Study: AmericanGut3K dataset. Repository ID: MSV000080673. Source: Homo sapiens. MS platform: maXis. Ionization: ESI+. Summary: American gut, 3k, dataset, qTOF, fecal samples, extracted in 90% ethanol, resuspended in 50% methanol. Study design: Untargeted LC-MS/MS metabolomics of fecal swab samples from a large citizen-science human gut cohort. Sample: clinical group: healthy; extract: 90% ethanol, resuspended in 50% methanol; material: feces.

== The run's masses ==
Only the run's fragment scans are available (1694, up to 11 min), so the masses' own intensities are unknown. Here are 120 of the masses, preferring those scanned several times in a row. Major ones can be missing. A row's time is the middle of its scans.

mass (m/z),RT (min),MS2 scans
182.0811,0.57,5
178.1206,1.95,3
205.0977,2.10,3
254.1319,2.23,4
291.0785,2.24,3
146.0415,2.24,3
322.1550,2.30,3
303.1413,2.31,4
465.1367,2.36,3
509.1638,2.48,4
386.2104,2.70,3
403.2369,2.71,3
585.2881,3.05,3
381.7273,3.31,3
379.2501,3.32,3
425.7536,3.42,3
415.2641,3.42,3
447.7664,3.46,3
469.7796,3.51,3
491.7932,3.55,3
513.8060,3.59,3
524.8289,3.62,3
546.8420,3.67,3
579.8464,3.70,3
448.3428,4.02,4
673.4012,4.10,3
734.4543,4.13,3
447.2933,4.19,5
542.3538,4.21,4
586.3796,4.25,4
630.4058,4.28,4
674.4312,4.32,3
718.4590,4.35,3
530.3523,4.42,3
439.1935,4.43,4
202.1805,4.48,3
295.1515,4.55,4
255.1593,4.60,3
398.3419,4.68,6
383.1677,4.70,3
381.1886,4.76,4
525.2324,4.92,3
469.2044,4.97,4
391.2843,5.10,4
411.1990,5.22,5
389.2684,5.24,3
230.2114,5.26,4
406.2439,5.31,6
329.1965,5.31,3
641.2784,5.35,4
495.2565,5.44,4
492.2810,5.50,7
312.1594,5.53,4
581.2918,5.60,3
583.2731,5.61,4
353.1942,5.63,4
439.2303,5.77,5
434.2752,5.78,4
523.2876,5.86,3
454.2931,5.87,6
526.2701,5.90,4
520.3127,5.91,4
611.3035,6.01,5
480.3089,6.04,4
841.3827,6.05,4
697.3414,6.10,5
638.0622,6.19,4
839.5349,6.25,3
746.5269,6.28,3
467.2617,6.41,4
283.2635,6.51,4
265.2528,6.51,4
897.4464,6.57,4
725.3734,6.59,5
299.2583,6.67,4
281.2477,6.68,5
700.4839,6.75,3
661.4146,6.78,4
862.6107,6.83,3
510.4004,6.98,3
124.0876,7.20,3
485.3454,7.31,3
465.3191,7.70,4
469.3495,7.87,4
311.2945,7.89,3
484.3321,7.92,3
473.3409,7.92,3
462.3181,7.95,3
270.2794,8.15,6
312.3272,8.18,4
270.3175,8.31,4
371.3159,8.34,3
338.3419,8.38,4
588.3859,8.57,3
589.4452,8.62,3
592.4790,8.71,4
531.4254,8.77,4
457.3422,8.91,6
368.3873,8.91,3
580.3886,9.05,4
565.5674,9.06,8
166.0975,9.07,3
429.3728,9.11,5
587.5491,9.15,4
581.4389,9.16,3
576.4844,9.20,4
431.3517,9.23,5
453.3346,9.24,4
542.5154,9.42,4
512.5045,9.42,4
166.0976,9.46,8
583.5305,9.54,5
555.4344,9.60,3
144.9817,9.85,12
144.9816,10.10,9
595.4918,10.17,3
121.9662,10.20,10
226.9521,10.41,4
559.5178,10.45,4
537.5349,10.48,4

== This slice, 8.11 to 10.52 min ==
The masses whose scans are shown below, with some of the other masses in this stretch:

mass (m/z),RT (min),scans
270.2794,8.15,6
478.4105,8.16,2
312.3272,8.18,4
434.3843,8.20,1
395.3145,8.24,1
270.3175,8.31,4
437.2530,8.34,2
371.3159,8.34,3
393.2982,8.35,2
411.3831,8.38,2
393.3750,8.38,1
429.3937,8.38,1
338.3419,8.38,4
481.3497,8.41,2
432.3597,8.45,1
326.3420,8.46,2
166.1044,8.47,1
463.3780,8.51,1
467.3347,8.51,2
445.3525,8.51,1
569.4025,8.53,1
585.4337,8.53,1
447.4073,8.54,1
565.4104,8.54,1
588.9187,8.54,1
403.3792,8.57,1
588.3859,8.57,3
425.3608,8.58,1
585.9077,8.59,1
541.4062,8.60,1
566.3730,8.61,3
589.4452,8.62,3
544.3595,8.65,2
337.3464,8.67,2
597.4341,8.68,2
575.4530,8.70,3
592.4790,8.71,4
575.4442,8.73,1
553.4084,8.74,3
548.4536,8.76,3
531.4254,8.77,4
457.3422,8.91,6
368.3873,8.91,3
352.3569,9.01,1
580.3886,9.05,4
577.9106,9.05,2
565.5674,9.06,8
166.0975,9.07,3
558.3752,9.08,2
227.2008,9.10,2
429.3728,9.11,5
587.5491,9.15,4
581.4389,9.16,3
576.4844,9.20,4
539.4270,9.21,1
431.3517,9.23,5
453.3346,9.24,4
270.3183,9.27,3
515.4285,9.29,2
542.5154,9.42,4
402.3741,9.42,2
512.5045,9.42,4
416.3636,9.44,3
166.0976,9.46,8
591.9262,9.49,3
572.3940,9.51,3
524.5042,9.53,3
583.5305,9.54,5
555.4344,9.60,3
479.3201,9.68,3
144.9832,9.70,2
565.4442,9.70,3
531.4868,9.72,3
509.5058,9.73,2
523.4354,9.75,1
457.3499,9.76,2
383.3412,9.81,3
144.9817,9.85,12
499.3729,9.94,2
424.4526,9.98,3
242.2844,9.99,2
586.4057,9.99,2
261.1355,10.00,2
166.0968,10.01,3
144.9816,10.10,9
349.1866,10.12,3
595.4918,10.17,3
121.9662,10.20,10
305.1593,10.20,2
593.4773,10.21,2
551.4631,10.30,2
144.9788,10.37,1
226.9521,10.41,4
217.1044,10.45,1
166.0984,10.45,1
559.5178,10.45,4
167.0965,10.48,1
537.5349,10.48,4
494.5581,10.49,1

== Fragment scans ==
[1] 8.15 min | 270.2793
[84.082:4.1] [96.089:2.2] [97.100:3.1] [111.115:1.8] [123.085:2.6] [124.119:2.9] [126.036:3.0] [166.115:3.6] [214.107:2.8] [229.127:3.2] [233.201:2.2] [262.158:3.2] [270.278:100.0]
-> Best ion formula, uncertain: C17H36NO+.

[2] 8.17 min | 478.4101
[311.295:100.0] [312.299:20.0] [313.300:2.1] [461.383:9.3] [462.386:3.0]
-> Ion formula C26H56NO6+; adduct and structure open. Much of the strong signal is not assigned to this ion.

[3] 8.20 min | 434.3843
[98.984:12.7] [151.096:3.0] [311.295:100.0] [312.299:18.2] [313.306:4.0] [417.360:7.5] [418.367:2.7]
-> Ion formula C24H52NO5+; adduct and structure open. Much of the strong signal is not assigned to this ion.

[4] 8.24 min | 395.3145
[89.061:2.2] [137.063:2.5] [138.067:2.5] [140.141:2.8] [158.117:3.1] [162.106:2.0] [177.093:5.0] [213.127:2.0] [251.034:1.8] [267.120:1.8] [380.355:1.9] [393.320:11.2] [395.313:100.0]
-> Best ion formula, uncertain: C24H43O4+. A better scan would help confirm this.

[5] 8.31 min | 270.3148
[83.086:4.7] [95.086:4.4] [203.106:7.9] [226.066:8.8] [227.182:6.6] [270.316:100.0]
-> Best ion formula, uncertain: C18H40N+.

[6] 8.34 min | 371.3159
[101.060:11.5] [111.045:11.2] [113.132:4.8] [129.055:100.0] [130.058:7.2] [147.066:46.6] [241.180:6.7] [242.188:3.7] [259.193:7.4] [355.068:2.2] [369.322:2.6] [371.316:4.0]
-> Level 3: C22H42O4 | [M+H]+ | Di(2-ethylhexyl) adipate or isomer | C(CCC(=O)OCC(CC)CCCC)CC(=O)OCC(CC)CCCC. Belongs to Lipids and lipid-like molecules > Fatty Acyls.
Peak formulas, by exact mass: m/z 371.316 C22H43O4+ precursor; m/z 241.180 C14H25O3+; m/z 147.066 C6H11O4+; m/z 129.055 C6H9O3+; m/z 111.045 C6H7O2+; m/z 101.060 C5H9O2+

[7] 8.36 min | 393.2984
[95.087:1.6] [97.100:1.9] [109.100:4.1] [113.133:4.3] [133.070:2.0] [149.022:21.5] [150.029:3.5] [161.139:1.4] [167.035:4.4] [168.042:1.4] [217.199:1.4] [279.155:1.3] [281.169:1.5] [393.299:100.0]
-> Appears at about the same time as scan 6, and the two masses fit one molecule, C22H42O4, as [M+H]+ there and [M+Na]+ here. That would make the ion C22H42NaO4+.

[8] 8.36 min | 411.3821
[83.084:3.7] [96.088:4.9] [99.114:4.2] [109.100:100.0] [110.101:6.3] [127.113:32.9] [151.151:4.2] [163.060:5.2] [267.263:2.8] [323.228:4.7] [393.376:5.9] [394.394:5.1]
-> Ion C26H51O3+, likely [M+H]+ of C26H50O3; structure open. A better scan would help confirm this. (p = 0.72).
Peak formulas, by exact mass: m/z 109.100 C8H13+

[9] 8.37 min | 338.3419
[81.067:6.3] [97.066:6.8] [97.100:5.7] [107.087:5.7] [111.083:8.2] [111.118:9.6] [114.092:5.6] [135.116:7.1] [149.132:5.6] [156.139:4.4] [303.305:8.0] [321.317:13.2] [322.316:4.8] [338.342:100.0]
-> Best ion formula, uncertain: C22H44NO+. A better scan would help confirm this.

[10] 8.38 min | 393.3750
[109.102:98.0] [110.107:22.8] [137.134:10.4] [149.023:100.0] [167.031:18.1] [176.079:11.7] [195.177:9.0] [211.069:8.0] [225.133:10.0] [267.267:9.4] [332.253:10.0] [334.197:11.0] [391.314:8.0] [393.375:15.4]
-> Appears at about the same time as scan 8, and together they fit one molecule, C26H50O3, as [M+H]+ there and [M+H-H2O]+ here. So this ion is probably C26H49O2+.

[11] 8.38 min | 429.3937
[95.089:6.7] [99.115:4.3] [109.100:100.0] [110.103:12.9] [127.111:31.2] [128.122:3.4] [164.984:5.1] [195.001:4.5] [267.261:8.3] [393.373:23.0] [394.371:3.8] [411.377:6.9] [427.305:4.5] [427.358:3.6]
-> Ion formula C26H53O4+; adduct and structure open. A better scan would help confirm this. (p = 0.91).
Peak formulas, by exact mass: m/z 393.373 C26H49O2+; m/z 127.111 C8H15O+; m/z 109.100 C8H13+

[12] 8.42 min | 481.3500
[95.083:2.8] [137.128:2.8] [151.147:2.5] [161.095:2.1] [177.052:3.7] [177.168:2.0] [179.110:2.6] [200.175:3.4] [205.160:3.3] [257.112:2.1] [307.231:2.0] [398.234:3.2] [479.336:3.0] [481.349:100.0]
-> Best ion formula, uncertain: C26H50NaO6+. Another ion of the same compound would help confirm this.

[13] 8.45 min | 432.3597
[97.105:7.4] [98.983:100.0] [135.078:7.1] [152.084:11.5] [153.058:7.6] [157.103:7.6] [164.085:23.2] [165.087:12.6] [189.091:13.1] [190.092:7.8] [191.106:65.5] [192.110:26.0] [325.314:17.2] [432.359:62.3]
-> No formula scored well. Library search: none.

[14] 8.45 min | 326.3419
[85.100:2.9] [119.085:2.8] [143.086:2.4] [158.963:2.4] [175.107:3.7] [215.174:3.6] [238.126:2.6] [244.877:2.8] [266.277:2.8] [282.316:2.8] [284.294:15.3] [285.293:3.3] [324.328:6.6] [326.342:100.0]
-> Best ion formula, uncertain: C21H44NO+.

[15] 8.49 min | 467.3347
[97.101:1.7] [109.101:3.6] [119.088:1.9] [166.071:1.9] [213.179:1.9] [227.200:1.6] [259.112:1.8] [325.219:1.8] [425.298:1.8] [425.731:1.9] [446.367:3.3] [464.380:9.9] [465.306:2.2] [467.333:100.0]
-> Best ion formula, uncertain: C27H47O6+. A better scan would help confirm this.

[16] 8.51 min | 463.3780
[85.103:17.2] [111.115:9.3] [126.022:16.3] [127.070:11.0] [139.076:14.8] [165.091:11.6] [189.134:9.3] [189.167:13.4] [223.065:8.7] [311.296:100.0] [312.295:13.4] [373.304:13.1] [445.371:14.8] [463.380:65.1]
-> Ion formula C29H51O4+; adduct and structure open. A better scan would help confirm this.

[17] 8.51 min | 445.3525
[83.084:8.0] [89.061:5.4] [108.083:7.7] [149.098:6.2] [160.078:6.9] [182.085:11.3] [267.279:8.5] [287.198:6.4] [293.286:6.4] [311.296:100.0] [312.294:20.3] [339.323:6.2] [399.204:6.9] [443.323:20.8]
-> Best ion formula, uncertain: C25H49O6+. A better scan would help confirm this.

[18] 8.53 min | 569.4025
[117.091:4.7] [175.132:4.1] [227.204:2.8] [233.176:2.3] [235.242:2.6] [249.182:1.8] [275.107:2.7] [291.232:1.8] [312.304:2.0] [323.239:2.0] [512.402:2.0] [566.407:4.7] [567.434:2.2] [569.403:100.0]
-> Best ion formula, uncertain: C30H58NaO8+. A better scan would help confirm this.

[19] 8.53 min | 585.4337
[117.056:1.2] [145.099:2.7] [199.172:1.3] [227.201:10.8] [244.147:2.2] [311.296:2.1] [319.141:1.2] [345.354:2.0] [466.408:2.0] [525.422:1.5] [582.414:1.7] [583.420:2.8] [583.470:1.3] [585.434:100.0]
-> Best ion formula, uncertain: C33H61O8+. A better scan would help confirm this.

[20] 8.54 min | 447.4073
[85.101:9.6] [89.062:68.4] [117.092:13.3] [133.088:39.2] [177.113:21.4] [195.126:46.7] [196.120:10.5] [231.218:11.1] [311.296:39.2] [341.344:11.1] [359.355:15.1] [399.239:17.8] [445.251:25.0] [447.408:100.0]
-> Fragments with one fitting formula: 85.101 C6H13+. No formula scored well. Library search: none.

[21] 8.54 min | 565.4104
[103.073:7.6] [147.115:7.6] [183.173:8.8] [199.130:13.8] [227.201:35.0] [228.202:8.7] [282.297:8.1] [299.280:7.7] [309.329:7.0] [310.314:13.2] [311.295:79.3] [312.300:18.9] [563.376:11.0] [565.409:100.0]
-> Best ion formula, uncertain: C33H57O7+. (p = 0.59).
Peak formulas, by exact mass: m/z 565.409 C33H57O7+ precursor; m/z 311.295 C20H39O2+; m/z 227.201 C14H27O2+; m/z 183.173 C12H23O+

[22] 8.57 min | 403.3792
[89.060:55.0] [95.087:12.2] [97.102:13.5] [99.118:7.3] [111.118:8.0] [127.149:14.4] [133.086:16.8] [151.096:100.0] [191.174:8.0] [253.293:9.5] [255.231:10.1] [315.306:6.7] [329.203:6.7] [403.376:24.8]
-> Ion C24H51O4+, likely [M+H]+ of C24H50O4; structure open. A better scan would help confirm this. (p = 0.90).
Peak formulas, by exact mass: m/z 403.376 C24H51O4+ precursor; m/z 315.306 C23H39+; m/z 151.096 C6H15O4+
Structure candidates for C24H50O4 [M+H]+, most likely first: 0.34 2-[2-(2-octadecoxyethoxy)ethoxy]ethanol, CCCCCCCCCCCCCCCCCCOCCOCCOCCO; 0.03 1-[2-[2-(2-nonoxyethoxy)ethoxy]ethoxy]nonane, CCCCCCCCCOCCOCCOCCOCCCCCCCCC; 0.63 something else

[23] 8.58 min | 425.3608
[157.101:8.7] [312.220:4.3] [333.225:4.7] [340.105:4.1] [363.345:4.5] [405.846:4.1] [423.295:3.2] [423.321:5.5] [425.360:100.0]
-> Elutes with scan 22, and together they fit one molecule, C24H50O4, as [M+H]+ there and [M+Na]+ here. From this scan alone: Best ion formula, uncertain: C26H49O4+. A better scan would help confirm this.

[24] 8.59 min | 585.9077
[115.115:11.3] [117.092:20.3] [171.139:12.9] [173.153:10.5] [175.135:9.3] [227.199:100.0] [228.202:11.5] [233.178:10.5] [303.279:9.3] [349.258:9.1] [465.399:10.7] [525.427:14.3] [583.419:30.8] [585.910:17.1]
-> Fragments with one fitting formula: 117.092 C6H13O2+. No formula scored well. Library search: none.

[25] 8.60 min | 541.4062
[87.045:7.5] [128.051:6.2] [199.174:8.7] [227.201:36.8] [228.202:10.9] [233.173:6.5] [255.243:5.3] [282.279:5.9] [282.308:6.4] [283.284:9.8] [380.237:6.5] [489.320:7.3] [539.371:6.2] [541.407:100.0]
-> Fragments with one fitting formula: 87.045 C4H7O2+. No formula scored well. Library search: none.

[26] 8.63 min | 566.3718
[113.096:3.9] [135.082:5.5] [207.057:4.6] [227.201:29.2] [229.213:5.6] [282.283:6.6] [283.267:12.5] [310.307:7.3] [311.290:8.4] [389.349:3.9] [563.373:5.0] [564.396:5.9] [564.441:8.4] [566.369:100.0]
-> Fragments with one fitting formula: 113.096 C7H13O+. No formula scored well. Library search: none.

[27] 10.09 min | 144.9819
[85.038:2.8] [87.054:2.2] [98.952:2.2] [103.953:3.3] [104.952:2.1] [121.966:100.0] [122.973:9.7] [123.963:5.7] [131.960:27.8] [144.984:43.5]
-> Likely inorganic or metal-containing ion. (p = 0.80)

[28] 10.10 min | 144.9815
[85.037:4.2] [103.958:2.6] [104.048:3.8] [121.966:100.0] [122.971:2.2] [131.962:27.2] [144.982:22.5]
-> Likely inorganic or metal-containing ion. (p = 0.80)

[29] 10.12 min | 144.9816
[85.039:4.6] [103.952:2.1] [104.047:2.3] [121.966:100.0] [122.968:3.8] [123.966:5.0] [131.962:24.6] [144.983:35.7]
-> Likely inorganic or metal-containing ion. (p = 0.80)

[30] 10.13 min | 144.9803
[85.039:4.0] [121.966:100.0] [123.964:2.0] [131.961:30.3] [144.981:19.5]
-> Likely inorganic or metal-containing ion. (p = 0.80)

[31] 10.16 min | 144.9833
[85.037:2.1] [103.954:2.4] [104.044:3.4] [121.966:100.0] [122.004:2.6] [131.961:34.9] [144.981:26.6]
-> Best ion formula, uncertain: C5H2N2NaS+. A better scan would help confirm this. Much of the strong signal is not assigned to this ion.

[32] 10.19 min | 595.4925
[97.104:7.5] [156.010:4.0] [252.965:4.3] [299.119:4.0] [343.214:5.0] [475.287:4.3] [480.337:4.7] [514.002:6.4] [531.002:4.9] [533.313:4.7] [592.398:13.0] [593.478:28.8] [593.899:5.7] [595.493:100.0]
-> Best ion formula, uncertain: C36H67O6+.

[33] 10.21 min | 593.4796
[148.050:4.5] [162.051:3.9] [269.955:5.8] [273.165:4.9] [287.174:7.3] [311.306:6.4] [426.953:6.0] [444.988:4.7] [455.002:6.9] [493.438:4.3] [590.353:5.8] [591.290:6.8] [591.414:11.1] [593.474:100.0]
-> Best ion formula, uncertain: C36H65O6+. A better scan would help confirm this.

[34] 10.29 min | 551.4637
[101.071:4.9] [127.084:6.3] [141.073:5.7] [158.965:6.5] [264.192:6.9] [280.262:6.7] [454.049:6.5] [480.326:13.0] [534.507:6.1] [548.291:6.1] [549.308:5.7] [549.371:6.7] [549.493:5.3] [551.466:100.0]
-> Fragments with one fitting formula: 101.071 C4H9N2O+. No formula scored well. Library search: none.

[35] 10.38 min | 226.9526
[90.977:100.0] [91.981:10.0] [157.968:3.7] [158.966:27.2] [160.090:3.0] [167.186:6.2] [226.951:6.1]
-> Likely salt cluster ion. (p = 0.80)

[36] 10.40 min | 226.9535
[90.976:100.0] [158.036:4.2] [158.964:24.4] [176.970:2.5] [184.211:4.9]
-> Likely salt cluster ion. A better scan would help confirm this. (p = 0.85)

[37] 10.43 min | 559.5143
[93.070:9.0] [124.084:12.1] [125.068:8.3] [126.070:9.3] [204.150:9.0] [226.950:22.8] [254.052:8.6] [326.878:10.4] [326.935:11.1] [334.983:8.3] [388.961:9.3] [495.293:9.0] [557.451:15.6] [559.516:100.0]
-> Best ion formula, uncertain: C34H68N2NaO2+. Another ion of the same compound would help confirm this.

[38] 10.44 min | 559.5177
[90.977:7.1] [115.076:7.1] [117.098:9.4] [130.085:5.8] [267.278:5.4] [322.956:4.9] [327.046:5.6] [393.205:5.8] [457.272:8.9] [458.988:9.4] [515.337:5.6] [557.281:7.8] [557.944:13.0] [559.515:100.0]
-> Best ion formula, uncertain: C34H68N2NaO2+. Another ion of the same compound would help confirm this.

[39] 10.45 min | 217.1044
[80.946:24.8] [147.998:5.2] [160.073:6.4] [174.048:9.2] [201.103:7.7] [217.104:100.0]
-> Likely inorganic or metal-containing ion. A better scan would help confirm this. (p = 0.78)

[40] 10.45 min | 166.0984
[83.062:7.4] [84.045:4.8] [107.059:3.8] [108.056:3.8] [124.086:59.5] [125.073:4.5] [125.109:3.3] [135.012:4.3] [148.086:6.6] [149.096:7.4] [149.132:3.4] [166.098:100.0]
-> Ion C8H12N3O+, likely [M+H]+ of C8H11N3O; structure open. (p = 0.81).
Peak formulas, by exact mass: m/z 166.098 C8H12N3O+ precursor; m/z 148.086 C8H10N3+; m/z 124.086 C6H10N3+; m/z 108.056 C5H6N3+; m/z 107.059 C6H7N2+; m/z 84.045 C4H6NO+
Structure candidates for C8H11N3O [M+H]+, most likely first: 0.06 N-(2,4-diaminophenyl)acetamide, CC(=O)Nc1ccc(N)cc1N; 0.05 CC(=O)Nc1ccc(C)c(N)n1 (in silico); 0.04 CC(=O)Nc1nc(N)ccc1C (in silico); 0.04 CC(=O)Nc1cc(C)cc(N)n1 (in silico); 0.81 something else

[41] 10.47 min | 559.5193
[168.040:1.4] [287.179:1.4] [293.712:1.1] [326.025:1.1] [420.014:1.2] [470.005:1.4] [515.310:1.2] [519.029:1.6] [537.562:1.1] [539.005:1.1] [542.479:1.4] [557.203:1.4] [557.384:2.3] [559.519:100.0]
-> Best ion formula, uncertain: C34H68N2NaO2+. Another ion of the same compound would help confirm this.

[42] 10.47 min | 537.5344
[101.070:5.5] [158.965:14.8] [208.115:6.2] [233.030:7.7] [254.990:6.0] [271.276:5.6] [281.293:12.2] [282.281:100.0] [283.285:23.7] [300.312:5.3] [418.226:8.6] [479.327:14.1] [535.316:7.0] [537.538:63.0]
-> Best ion formula, uncertain: C34H69N2O2+.

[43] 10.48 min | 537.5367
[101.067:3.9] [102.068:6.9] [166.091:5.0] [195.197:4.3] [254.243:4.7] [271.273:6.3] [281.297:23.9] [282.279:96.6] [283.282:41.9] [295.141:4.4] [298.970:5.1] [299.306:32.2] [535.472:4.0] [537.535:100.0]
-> Ion C34H69N2O2+, likely [M+H]+ of C34H68N2O2; structure open. A better scan would help confirm this. (p = 0.92).
Peak formulas, by exact mass: m/z 537.535 C34H69N2O2+ precursor; m/z 299.306 C18H39N2O+; m/z 282.279 C18H36NO+; m/z 271.273 C16H35N2O+
Structure candidates for C34H68N2O2 [M+H]+, most likely first: 0.45 N-[2-(hexadecanoylamino)ethyl]hexadecanamide, CCCCCCCCCCCCCCCC(=O)NCCNC(=O)CCCCCCCCCCCCCCC; 0.55 something else

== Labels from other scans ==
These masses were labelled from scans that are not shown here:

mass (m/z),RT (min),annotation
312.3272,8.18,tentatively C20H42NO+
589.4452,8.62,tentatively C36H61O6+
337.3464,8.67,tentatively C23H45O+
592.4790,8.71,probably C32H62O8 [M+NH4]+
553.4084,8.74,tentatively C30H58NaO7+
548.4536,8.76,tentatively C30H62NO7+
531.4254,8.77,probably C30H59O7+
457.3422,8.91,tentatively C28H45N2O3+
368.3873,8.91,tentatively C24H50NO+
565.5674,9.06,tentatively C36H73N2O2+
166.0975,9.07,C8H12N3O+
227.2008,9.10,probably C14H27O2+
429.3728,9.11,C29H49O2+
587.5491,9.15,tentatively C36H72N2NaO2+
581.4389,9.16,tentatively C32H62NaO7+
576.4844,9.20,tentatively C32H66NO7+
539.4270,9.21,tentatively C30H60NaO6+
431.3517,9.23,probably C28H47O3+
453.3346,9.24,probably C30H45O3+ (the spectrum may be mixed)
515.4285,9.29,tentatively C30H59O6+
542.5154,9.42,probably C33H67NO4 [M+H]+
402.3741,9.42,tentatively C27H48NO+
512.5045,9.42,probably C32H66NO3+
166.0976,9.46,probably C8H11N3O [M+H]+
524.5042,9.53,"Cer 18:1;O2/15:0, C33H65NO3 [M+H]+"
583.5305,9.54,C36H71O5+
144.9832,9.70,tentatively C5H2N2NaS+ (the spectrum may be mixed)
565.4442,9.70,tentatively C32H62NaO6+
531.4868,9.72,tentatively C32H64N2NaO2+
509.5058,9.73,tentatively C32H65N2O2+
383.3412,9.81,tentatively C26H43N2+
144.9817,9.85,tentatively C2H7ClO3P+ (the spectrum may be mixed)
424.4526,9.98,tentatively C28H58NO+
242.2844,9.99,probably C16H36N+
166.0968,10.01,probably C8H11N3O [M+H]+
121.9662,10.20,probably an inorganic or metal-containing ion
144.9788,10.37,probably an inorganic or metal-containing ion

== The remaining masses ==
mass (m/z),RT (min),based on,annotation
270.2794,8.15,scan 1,tentatively C17H36NO+
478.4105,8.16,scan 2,probably C26H56NO6+ (the spectrum may be mixed)
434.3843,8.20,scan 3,probably C24H52NO5+ (the spectrum may be mixed)
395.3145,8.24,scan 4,tentatively C24H43O4+
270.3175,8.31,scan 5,tentatively C18H40N+
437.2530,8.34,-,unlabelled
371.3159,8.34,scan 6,"tentatively Di(2-ethylhexyl) adipate or an isomer, C22H42O4 [M+H]+, usually a lab contaminant"
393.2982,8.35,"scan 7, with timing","probably [M+Na]+ of the molecule that gives 371.3159 (tentatively Di(2-ethylhexyl) adipate or an isomer), usually a lab contaminant"
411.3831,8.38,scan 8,probably C26H50O3 [M+H]+
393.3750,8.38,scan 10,tentatively C26H49O2+
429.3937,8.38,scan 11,probably C26H53O4+
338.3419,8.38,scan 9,tentatively C22H44NO+
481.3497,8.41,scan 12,tentatively C26H50NaO6+
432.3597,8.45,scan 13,unlabelled
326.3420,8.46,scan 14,tentatively C21H44NO+
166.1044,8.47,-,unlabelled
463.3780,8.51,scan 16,probably C29H51O4+
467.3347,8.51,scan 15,tentatively C27H47O6+
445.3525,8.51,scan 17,tentatively C25H49O6+
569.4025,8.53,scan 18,tentatively C30H58NaO8+
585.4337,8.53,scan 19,tentatively C33H61O8+
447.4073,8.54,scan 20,unlabelled
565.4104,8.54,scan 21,tentatively C33H57O7+
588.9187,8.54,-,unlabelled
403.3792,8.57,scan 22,probably C24H50O4 [M+H]+
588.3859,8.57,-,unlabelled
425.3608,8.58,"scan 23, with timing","tentatively C26H49O4+, though it may just be [M+Na]+ of the molecule that gives 403.3792 (C24H50O4)"
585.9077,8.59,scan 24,unlabelled
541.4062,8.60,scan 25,unlabelled
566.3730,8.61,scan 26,unlabelled
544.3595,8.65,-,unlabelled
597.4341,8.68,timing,probably [M+Na]+ of the molecule that gives 592.4790 (C32H62O8)
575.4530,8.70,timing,probably [M+H]+ of the molecule that gives 592.4790 (C32H62O8)
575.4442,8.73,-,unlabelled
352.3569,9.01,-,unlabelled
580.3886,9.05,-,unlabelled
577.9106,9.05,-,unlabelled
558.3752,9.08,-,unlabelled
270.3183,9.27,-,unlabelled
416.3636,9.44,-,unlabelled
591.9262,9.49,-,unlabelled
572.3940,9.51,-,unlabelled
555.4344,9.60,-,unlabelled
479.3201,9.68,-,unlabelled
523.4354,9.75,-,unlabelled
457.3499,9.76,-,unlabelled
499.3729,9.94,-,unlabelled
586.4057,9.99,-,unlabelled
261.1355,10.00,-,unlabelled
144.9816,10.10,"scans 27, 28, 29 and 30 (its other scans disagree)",probably an inorganic or metal-containing ion
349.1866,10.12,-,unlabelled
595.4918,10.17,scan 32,tentatively C36H67O6+
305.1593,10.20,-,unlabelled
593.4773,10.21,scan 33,tentatively C36H65O6+
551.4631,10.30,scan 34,unlabelled
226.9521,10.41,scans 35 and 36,probably a salt cluster ion
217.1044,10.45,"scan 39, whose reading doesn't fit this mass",unlabelled
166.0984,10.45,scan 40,probably C8H11N3O [M+H]+
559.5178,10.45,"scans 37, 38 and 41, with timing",probably [M+Na]+ of the molecule that gives 537.5349 (C34H68N2O2)
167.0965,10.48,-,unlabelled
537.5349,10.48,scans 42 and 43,probably C34H68N2O2 [M+H]+
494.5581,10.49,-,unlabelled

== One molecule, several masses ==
- At 8.34 min, 2 masses probably come from one molecule, tentatively Di(2-ethylhexyl) adipate or an isomer (C22H42O4), usually a lab contaminant: 371.3159 [M+H]+ and 393.2982 [M+Na]+.
- At 8.71 min, 3 masses probably come from one molecule, C32H62O8: 592.4790 [M+NH4]+, 575.4530 [M+H]+ and 597.4341 [M+Na]+.
- At 10.48 min, 2 masses probably come from one molecule, C34H68N2O2: 537.5349 [M+H]+ and 559.5178 [M+Na]+.